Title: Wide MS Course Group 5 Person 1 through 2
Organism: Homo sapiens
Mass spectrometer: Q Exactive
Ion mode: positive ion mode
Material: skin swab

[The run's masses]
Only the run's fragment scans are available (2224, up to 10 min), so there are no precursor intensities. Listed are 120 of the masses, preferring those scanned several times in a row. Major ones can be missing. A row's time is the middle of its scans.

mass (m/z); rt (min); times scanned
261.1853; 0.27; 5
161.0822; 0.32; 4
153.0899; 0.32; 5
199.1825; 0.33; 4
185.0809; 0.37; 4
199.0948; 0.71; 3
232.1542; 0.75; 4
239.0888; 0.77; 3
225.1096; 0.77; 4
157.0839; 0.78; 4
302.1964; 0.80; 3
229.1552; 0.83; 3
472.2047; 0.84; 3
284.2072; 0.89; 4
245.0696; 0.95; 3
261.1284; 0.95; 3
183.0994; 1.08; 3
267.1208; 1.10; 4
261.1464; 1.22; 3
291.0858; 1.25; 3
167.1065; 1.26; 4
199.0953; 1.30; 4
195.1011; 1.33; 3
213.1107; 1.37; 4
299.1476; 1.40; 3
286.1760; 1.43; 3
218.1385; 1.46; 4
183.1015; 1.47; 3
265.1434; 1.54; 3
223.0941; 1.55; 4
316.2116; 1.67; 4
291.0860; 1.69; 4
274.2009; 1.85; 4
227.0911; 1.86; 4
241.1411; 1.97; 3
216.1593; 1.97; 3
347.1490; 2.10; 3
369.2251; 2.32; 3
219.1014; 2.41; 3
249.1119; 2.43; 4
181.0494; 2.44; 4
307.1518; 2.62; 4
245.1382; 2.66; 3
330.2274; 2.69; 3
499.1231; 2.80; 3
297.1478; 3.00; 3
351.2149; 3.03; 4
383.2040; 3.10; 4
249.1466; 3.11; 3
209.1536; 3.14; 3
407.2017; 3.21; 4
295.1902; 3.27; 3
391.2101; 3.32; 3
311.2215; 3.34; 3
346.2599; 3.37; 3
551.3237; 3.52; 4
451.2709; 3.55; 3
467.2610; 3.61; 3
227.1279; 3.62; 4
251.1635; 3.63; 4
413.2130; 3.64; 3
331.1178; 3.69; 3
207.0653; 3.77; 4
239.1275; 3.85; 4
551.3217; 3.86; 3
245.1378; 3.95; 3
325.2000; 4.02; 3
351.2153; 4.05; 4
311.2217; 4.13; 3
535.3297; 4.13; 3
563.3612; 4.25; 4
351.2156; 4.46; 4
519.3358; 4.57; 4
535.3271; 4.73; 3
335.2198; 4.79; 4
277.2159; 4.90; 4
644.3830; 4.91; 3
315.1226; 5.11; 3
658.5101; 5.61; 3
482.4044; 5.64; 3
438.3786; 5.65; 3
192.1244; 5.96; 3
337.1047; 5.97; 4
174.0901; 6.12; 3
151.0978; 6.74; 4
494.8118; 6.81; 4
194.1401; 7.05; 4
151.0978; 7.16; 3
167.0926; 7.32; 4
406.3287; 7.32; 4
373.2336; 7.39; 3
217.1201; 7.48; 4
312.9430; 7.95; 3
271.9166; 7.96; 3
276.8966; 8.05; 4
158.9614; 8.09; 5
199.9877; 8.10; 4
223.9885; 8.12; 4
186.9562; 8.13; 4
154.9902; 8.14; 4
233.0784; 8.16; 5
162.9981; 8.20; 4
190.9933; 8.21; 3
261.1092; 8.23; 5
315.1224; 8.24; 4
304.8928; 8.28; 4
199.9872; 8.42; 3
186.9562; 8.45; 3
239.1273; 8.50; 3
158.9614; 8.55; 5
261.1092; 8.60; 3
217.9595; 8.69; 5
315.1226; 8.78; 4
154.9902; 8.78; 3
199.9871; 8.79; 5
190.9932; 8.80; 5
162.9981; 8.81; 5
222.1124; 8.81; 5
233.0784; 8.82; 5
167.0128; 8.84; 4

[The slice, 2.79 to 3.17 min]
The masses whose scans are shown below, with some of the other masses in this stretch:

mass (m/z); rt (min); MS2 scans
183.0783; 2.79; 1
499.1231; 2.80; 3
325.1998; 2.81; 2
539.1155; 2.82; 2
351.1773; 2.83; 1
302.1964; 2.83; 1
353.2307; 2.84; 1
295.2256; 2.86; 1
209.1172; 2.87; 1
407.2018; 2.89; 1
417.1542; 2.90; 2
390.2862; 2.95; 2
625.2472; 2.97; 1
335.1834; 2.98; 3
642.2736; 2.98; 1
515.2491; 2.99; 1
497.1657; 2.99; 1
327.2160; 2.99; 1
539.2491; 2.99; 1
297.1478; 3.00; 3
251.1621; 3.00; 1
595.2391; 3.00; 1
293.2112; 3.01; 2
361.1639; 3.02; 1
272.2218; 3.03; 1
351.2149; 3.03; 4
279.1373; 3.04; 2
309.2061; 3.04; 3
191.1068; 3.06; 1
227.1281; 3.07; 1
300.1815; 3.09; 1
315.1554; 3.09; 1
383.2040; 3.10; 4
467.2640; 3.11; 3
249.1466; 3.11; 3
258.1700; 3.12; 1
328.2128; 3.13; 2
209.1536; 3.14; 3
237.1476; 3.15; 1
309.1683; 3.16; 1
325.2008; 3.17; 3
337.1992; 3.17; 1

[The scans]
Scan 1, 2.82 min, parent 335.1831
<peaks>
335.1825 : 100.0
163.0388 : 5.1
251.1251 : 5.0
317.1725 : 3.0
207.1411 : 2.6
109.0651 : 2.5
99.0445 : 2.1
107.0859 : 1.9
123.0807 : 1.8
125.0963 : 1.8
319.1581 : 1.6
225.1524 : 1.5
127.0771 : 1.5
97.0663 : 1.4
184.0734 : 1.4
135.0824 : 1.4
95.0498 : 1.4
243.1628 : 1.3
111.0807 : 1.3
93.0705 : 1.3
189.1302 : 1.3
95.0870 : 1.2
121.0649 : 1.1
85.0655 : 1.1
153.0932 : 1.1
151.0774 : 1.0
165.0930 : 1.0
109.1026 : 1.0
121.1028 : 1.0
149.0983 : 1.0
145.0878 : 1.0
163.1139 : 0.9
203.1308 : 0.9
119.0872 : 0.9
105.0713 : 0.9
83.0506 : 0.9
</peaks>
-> Best ion formula, uncertain: C17H28NaO5+. This spectrum alone may not be enough to confirm it.
Peak formulas, by exact mass: 85.0655 = C5H9O+ | 93.0705 = C7H9+ | 95.0498 = C6H7O+ | 99.0445 = C5H7O2+ | 107.0859 = C8H11+ | 109.0651 = C7H9O+ | 111.0807 = C7H11O+ | 121.0649 = C8H9O+ | 163.0388 = C9H7O3+ | 251.1251 = C12H20NaO4+ | 317.1725 = C17H26NaO4+ | 335.1825 = C17H28NaO5+ (precursor)

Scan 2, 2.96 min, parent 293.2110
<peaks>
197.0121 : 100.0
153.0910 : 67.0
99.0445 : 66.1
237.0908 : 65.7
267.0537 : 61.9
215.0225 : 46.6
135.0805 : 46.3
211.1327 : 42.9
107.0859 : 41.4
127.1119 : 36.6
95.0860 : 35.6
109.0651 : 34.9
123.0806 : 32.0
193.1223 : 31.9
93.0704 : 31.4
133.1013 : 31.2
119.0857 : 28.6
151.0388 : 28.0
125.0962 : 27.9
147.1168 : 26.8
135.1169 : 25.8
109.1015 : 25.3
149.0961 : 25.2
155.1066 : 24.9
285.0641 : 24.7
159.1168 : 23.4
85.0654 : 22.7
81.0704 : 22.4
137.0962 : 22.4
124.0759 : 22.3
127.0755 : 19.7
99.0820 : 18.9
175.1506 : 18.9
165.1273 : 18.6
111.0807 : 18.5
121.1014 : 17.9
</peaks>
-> Likely formula C18H28O3 ([M+H]+, ion C18H29O3+).
Peak formulas, by exact mass: 81.0704 = C6H9+ | 85.0654 = C5H9O+ | 93.0704 = C7H9+ | 95.0860 = C7H11+ | 99.0445 = C5H7O2+ | 107.0859 = C8H11+ | 109.0651 = C7H9O+ | 109.1015 = C8H13+ | 111.0807 = C7H11O+ | 119.0857 = C9H11+ | 127.0755 = C7H11O2+ | 127.1119 = C8H15O+ | 133.1013 = C10H13+ | 135.1169 = C10H15+ | 137.0962 = C9H13O+ | 147.1168 = C11H15+ | 149.0961 = C10H13O+ | 151.0388 = C8H7O3+ | 153.0910 = C9H13O2+ | 155.1066 = C9H15O2+ | 159.1168 = C12H15+ | 165.1273 = C11H17O+ | 193.1223 = C12H17O2+ | 211.1327 = C12H19O3+

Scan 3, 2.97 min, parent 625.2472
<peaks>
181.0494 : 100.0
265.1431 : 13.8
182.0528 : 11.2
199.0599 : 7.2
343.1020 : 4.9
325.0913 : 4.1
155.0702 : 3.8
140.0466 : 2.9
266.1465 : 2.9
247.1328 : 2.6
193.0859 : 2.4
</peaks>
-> Tentatively COc1cc(C(=O)OCC2OC(OC3CC4(C)COC(C)(C3)C4(O)C=CC(C)=CC(=O)O)C(O)C(O)C2O)cc(OC)c1O or a related isomer (C30H40O14, [M+H]+). Class: Tannins.
Peak formulas, by exact mass: 181.0494 = C9H9O4+ | 199.0599 = C9H11O5+ | 265.1431 = C15H21O4+ | 325.0913 = C15H17O8+ | 343.1020 = C15H19O9+

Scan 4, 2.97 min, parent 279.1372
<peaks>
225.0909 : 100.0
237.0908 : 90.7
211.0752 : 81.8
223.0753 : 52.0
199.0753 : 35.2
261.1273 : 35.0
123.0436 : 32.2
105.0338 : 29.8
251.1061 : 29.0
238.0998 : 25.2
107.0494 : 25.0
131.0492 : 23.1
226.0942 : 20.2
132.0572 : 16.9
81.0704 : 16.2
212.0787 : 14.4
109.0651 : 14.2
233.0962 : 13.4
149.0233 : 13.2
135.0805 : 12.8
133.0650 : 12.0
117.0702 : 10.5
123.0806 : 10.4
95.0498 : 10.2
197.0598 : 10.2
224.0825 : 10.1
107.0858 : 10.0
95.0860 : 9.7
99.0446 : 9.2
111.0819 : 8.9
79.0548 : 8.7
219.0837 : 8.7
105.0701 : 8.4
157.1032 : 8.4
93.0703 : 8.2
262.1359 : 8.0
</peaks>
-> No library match. Ranked ion formulas (unconfirmed): C19H19O2+, score 0.83; C11H23N2O4S+, score 0.11. Under C19H19O2+: assigned product ions: 261.1273 C19H17O+, 251.1061 C17H15O2+, 237.0908 C16H13O2+, 233.0962 C17H13O+, 225.0909 C15H13O2+, 223.0753 C15H11O2+, 211.0752 C14H11O2+, 199.0753 C13H11O2+, 197.0598 C13H9O2+, 133.0650 C9H9O+, 131.0492 C9H7O+, 123.0436 C7H7O2+, 117.0702 C9H9+, 109.0651 C7H9O+, 107.0858 C8H11+, 107.0494 C7H7O+, 105.0701 C8H9+, 105.0338 C7H5O+, 99.0446 C5H7O2+, 95.0860 C7H11+, 95.0498 C6H7O+, 93.0703 C7H9+, 81.0704 C6H9+, 79.0548 C6H7+. Losses from the precursor: H2O to 261.1273, C3H6 to 237.0908, C4H8 to 223.0753, C5H8 to 211.0752.

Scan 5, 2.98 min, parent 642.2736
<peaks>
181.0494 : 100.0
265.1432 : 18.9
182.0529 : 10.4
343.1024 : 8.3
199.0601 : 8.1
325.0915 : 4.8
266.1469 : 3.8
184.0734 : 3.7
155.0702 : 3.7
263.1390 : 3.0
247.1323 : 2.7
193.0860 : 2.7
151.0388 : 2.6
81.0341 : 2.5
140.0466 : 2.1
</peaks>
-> Appears at about the same time as scan 3, and together they fit one molecule, C30H40O14, as [M+H]+ there and [M+NH4]+ here. Tentatively COc1cc(C(=O)OCC2OC(OC3CC4(C)COC(C)(C3)C4(O)C=CC(C)=CC(=O)O)C(O)C(O)C2O)cc(OC)c1O or a related isomer (C30H40O14, [M+NH4]+).
Peak formulas, by exact mass: 181.0494 = C9H9O4+ | 199.0601 = C9H11O5+ | 265.1432 = C15H21O4+ | 325.0915 = C15H17O8+ | 343.1024 = C15H19O9+

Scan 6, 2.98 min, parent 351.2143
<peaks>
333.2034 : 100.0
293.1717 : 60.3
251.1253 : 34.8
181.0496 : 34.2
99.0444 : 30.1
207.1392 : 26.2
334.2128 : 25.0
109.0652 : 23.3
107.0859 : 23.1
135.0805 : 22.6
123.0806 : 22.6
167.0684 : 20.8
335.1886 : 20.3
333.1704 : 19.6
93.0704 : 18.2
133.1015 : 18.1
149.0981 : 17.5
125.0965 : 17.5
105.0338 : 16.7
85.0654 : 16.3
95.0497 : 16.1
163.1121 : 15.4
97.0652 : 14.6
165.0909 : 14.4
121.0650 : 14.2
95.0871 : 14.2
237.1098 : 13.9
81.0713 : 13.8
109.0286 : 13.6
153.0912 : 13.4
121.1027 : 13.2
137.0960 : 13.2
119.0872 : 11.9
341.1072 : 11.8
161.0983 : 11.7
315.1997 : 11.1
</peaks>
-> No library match. Ranked ion formulas (unconfirmed): C18H32NaO5+, score 0.25. Losses from the precursor: H2O to 333.2034. Fragments with one fitting formula: 133.1015 C10H13+, 121.0650 C8H9O+, 109.0652 C7H9O+, 109.0286 C6H5O2+, 107.0859 C8H11+, 99.0444 C5H7O2+, 97.0652 C6H9O+, 95.0497 C6H7O+, 93.0704 C7H9+, 85.0654 C5H9O+.

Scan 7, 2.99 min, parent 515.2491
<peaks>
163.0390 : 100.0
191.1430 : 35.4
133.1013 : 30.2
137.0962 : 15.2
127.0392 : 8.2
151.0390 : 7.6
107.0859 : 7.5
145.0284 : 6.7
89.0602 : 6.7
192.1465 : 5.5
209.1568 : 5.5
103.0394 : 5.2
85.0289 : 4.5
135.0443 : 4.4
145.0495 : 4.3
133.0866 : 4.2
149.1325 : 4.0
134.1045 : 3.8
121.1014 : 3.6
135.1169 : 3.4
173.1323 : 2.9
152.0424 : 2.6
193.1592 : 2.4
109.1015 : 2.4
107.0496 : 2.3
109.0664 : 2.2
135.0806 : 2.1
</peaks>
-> Composition C25H39O11+; not identified further. A better scan would help confirm this.
Peak formulas, by exact mass: 85.0289 = C4H5O2+ | 89.0602 = C4H9O2+ | 103.0394 = C4H7O3+ | 107.0859 = C8H11+ | 127.0392 = C6H7O3+ | 133.0866 = C6H13O3+ | 133.1013 = C10H13+ | 135.0443 = C8H7O2+ | 137.0962 = C9H13O+ | 145.0284 = C9H5O2+ | 145.0495 = C6H9O4+ | 149.1325 = C11H17+ | 151.0390 = C8H7O3+ | 163.0390 = C9H7O3+ | 191.1430 = C13H19O+

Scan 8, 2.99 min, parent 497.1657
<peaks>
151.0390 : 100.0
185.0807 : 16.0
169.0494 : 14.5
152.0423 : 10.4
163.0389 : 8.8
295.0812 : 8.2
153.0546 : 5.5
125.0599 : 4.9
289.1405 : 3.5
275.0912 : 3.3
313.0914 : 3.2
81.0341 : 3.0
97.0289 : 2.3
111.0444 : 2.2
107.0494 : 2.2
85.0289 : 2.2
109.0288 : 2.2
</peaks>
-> Tentatively COc1cc(C(=O)OCC2OC(Oc3cc(OC)c(OC)c(OC)c3)C(O)C(O)C2O)ccc1O or a related isomer (C23H28O12, [M+H]+). Class: Tannins.
Peak formulas, by exact mass: 125.0599 = C7H9O2+ | 151.0390 = C8H7O3+ | 153.0546 = C8H9O3+ | 163.0389 = C9H7O3+ | 169.0494 = C8H9O4+ | 185.0807 = C9H13O4+ | 295.0812 = C14H15O7+

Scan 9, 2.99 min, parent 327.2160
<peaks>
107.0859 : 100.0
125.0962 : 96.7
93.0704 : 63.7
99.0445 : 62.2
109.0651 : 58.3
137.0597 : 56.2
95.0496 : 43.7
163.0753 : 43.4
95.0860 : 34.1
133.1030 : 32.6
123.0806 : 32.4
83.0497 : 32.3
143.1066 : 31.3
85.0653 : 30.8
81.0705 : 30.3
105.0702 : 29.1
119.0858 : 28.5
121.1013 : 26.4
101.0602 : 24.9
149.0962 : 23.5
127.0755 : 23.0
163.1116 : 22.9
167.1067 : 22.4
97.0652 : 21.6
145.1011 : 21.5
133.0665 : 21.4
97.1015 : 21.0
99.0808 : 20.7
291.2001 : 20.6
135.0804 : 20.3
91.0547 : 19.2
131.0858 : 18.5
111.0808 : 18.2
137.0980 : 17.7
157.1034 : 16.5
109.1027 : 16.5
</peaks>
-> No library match. No confident formula. Fragments with one fitting formula: 149.0962 C10H13O+, 145.1011 C11H13+, 143.1066 C8H15O2+, 131.0858 C10H11+, 127.0755 C7H11O2+, 119.0858 C9H11+, 111.0808 C7H11O+, 109.0651 C7H9O+, 107.0859 C8H11+, 105.0702 C8H9+, 101.0602 C5H9O2+, 99.0808 C6H11O+, 99.0445 C5H7O2+, 97.1015 C7H13+, 97.0652 C6H9O+, 95.0860 C7H11+, 95.0496 C6H7O+, 93.0704 C7H9+, 91.0547 C7H7+, 85.0653 C5H9O+, 83.0497 C5H7O+, 81.0705 C6H9+. Commonly read as 91.0547 (benzyl or tropylium), though other structures fit.

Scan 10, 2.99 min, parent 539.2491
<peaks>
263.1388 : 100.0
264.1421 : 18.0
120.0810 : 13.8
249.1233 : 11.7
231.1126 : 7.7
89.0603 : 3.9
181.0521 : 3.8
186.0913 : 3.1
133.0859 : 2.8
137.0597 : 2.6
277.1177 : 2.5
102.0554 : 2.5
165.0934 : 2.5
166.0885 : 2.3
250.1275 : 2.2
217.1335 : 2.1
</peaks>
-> Composition C28H35N4O7+; not identified further.
Peak formulas, by exact mass: 120.0810 = C8H10N+ | 231.1126 = C13H15N2O2+ | 249.1233 = C13H17N2O3+ | 263.1388 = C14H19N2O3+

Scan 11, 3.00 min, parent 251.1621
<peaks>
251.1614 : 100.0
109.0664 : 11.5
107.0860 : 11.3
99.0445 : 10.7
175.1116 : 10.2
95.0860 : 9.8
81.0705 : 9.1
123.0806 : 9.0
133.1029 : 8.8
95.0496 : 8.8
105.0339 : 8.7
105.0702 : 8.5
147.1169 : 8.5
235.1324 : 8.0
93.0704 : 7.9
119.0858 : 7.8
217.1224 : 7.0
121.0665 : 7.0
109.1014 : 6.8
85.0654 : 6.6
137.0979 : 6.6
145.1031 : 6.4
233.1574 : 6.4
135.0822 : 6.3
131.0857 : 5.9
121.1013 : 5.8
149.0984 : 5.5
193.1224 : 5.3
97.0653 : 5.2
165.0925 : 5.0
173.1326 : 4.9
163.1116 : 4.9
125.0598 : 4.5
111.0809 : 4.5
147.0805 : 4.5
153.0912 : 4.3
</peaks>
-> Best ion formula, uncertain: C13H24NaO3+.
Peak formulas, by exact mass: 81.0705 = C6H9+ | 85.0654 = C5H9O+ | 93.0704 = C7H9+ | 95.0496 = C6H7O+ | 95.0860 = C7H11+ | 97.0653 = C6H9O+ | 99.0445 = C5H7O2+ | 105.0702 = C8H9+ | 107.0860 = C8H11+ | 109.1014 = C8H13+ | 111.0809 = C7H11O+ | 119.0858 = C9H11+ | 125.0598 = C7H9O2+ | 131.0857 = C10H11+ | 147.1169 = C11H15+ | 153.0912 = C9H13O2+ | 163.1116 = C11H15O+ | 173.1326 = C13H17+ | 251.1614 = C13H24NaO3+ (precursor)

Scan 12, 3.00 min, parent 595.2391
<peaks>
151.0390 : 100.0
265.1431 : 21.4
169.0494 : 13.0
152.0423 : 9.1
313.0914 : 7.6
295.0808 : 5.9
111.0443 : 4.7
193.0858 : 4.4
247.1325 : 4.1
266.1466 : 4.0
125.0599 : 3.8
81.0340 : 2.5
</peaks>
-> Best ion formula, uncertain: C29H39O13+.
Peak formulas, by exact mass: 111.0443 = C6H7O2+ | 151.0390 = C8H7O3+ | 169.0494 = C8H9O4+ | 193.0858 = C11H13O3+ | 247.1325 = C15H19O3+ | 265.1431 = C15H21O4+ | 295.0808 = C14H15O7+ | 313.0914 = C14H17O8+

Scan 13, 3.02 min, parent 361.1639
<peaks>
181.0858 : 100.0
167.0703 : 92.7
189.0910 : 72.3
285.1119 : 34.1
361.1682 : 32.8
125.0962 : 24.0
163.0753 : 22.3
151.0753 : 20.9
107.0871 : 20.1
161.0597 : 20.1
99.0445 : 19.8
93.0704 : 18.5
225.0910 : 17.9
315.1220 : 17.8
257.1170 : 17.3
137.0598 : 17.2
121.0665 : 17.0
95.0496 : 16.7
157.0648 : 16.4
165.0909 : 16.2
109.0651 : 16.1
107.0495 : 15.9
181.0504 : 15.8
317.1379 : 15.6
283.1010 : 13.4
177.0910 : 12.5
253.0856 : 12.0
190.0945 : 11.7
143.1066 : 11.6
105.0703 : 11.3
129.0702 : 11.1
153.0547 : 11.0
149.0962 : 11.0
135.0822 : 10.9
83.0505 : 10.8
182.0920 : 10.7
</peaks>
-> Composition C20H25O6+; not identified further.
Peak formulas, by exact mass: 93.0704 = C7H9+ | 95.0496 = C6H7O+ | 99.0445 = C5H7O2+ | 105.0703 = C8H9+ | 107.0495 = C7H7O+ | 109.0651 = C7H9O+ | 129.0702 = C10H9+ | 137.0598 = C8H9O2+ | 143.1066 = C8H15O2+ | 149.0962 = C10H13O+ | 151.0753 = C9H11O2+ | 153.0547 = C8H9O3+ | 157.0648 = C11H9O+ | 161.0597 = C10H9O2+ | 163.0753 = C10H11O2+ | 165.0909 = C10H13O2+ | 167.0703 = C9H11O3+ | 177.0910 = C11H13O2+ | 181.0504 = C9H9O4+ | 181.0858 = C10H13O3+ | 189.0910 = C12H13O2+ | 225.0910 = C15H13O2+ | 257.1170 = C16H17O3+ | 285.1119 = C17H17O4+ | 315.1220 = C18H19O5+ | 317.1379 = C18H21O5+ | 361.1682 = C20H25O6+ (precursor)

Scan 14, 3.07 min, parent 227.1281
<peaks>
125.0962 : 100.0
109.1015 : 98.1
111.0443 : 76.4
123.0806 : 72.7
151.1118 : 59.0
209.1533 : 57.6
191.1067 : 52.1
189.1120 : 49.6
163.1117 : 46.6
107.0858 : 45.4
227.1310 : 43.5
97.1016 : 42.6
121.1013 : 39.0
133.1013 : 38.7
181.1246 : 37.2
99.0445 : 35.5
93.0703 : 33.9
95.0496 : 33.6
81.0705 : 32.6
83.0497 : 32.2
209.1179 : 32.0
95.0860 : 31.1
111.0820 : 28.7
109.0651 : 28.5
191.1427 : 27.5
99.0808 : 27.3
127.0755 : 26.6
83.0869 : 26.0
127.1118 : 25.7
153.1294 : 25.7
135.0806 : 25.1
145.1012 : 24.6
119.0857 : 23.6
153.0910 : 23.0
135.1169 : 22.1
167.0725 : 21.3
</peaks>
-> Composition C12H19O4+; not identified further. A better scan would help confirm this.
Peak formulas, by exact mass: 81.0705 = C6H9+ | 83.0497 = C5H7O+ | 93.0703 = C7H9+ | 95.0496 = C6H7O+ | 95.0860 = C7H11+ | 97.1016 = C7H13+ | 99.0445 = C5H7O2+ | 99.0808 = C6H11O+ | 107.0858 = C8H11+ | 109.0651 = C7H9O+ | 109.1015 = C8H13+ | 111.0443 = C6H7O2+ | 119.0857 = C9H11+ | 127.0755 = C7H11O2+ | 127.1118 = C8H15O+ | 133.1013 = C10H13+ | 135.1169 = C10H15+ | 145.1012 = C11H13+ | 151.1118 = C10H15O+ | 153.0910 = C9H13O2+ | 163.1117 = C11H15O+ | 189.1120 = C9H17O4+ | 191.1067 = C12H15O2+ | 209.1179 = C12H17O3+

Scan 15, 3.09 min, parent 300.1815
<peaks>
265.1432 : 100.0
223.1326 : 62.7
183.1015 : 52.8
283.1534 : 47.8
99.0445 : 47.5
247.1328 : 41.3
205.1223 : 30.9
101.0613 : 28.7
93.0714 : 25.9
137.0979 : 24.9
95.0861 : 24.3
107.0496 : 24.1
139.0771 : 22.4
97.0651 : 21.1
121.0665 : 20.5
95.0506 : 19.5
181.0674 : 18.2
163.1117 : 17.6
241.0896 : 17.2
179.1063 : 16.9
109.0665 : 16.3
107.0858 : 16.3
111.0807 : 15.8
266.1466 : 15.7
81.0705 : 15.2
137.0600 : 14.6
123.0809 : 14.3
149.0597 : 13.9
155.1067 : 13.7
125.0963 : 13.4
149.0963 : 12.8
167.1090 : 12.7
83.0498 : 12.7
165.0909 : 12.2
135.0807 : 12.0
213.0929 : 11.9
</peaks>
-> Likely formula C15H22O5 ([M+NH4]+, ion C15H26NO5+).
Peak formulas, by exact mass: 81.0705 = C6H9+ | 83.0498 = C5H7O+ | 95.0861 = C7H11+ | 97.0651 = C6H9O+ | 99.0445 = C5H7O2+ | 107.0496 = C7H7O+ | 107.0858 = C8H11+ | 111.0807 = C7H11O+ | 137.0600 = C8H9O2+ | 149.0597 = C9H9O2+ | 149.0963 = C10H13O+ | 155.1067 = C9H15O2+ | 163.1117 = C11H15O+ | 165.0909 = C10H13O2+ | 179.1063 = C11H15O2+ | 183.1015 = C10H15O3+ | 205.1223 = C13H17O2+ | 223.1326 = C13H19O3+ | 247.1328 = C15H19O3+ | 265.1432 = C15H21O4+ | 283.1534 = C15H23O5+

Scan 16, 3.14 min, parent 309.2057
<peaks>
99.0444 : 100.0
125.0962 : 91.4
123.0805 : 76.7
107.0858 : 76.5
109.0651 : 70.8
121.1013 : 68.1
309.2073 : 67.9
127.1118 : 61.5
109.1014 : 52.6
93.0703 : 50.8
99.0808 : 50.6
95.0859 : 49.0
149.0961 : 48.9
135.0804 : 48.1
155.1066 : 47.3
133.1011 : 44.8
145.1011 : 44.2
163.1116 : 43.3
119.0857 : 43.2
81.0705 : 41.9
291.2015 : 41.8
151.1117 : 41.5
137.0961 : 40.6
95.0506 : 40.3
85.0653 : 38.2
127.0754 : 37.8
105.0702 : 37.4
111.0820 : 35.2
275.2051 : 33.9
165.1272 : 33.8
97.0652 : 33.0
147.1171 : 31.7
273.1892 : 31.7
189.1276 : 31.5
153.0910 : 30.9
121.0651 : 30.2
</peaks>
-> Composition C18H29O4+; not identified further.
Peak formulas, by exact mass: 81.0705 = C6H9+ | 85.0653 = C5H9O+ | 93.0703 = C7H9+ | 95.0859 = C7H11+ | 97.0652 = C6H9O+ | 99.0444 = C5H7O2+ | 99.0808 = C6H11O+ | 105.0702 = C8H9+ | 107.0858 = C8H11+ | 109.0651 = C7H9O+ | 109.1014 = C8H13+ | 119.0857 = C9H11+ | 121.0651 = C8H9O+ | 127.0754 = C7H11O2+ | 127.1118 = C8H15O+ | 133.1011 = C10H13+ | 137.0961 = C9H13O+ | 145.1011 = C11H13+ | 147.1171 = C11H15+ | 149.0961 = C10H13O+ | 151.1117 = C10H15O+ | 153.0910 = C9H13O2+ | 155.1066 = C9H15O2+ | 163.1116 = C11H15O+ | 165.1272 = C11H17O+ | 189.1276 = C13H17O+ | 309.2073 = C18H29O4+ (precursor)

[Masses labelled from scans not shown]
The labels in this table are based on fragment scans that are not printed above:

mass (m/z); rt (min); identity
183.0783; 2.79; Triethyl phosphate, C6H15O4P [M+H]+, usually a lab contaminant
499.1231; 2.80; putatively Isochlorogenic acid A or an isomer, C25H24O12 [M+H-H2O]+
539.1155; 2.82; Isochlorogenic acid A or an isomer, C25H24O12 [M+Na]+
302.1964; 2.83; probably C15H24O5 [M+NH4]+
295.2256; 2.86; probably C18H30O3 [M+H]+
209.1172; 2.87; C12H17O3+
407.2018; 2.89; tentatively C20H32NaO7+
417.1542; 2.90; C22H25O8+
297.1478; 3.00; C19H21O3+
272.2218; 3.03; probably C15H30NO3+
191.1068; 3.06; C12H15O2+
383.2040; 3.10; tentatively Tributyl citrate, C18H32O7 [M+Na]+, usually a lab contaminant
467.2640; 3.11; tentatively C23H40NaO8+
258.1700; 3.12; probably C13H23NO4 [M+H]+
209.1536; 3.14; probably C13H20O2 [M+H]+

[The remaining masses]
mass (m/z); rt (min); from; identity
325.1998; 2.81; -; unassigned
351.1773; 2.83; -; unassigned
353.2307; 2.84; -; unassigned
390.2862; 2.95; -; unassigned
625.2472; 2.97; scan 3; tentatively COc1cc(C(=O)OCC2OC(OC3CC4(C)COC(C)(C3)C4(O)C=CC(C)=CC(=O)O)C(O)C(O)C2O)cc(OC)c1O or an isomer, C30H40O14 [M+H]+
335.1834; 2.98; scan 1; tentatively C17H28NaO5+
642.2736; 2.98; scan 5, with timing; probably [M+NH4]+ of the molecule that gives 625.2472 (C30H40O14)
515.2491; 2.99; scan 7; probably C25H39O11+
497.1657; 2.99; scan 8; tentatively COc1cc(C(=O)OCC2OC(Oc3cc(OC)c(OC)c(OC)c3)C(O)C(O)C2O)ccc1O or an isomer, C23H28O12 [M+H]+
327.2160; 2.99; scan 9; unassigned
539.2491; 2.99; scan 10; C28H35N4O7+
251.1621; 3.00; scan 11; tentatively C13H24NaO3+
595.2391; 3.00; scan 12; tentatively C29H39O13+
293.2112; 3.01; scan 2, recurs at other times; probably C18H28O3 [M+H]+ (perhaps background, or a peak's tail)
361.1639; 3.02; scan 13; C20H25O6+
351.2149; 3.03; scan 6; unassigned
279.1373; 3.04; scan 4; unassigned
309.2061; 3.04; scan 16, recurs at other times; C18H29O4+ (perhaps background, or a peak's tail)
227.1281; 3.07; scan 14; probably C12H19O4+
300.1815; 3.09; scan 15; probably C15H22O5 [M+NH4]+
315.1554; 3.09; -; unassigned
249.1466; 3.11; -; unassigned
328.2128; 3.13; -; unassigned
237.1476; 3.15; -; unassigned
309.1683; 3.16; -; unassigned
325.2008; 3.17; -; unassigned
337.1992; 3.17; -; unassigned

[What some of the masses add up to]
- At 2.97 min, 2 masses probably come from one molecule, tentatively COc1cc(C(=O)OCC2OC(OC3CC4(C)COC(C)(C3)C4(O)C=CC(C)=CC(=O)O)C(O)C(O)C2O)cc(OC)c1O or an isomer (C30H40O14): 625.2472 [M+H]+ and 642.2736 [M+NH4]+.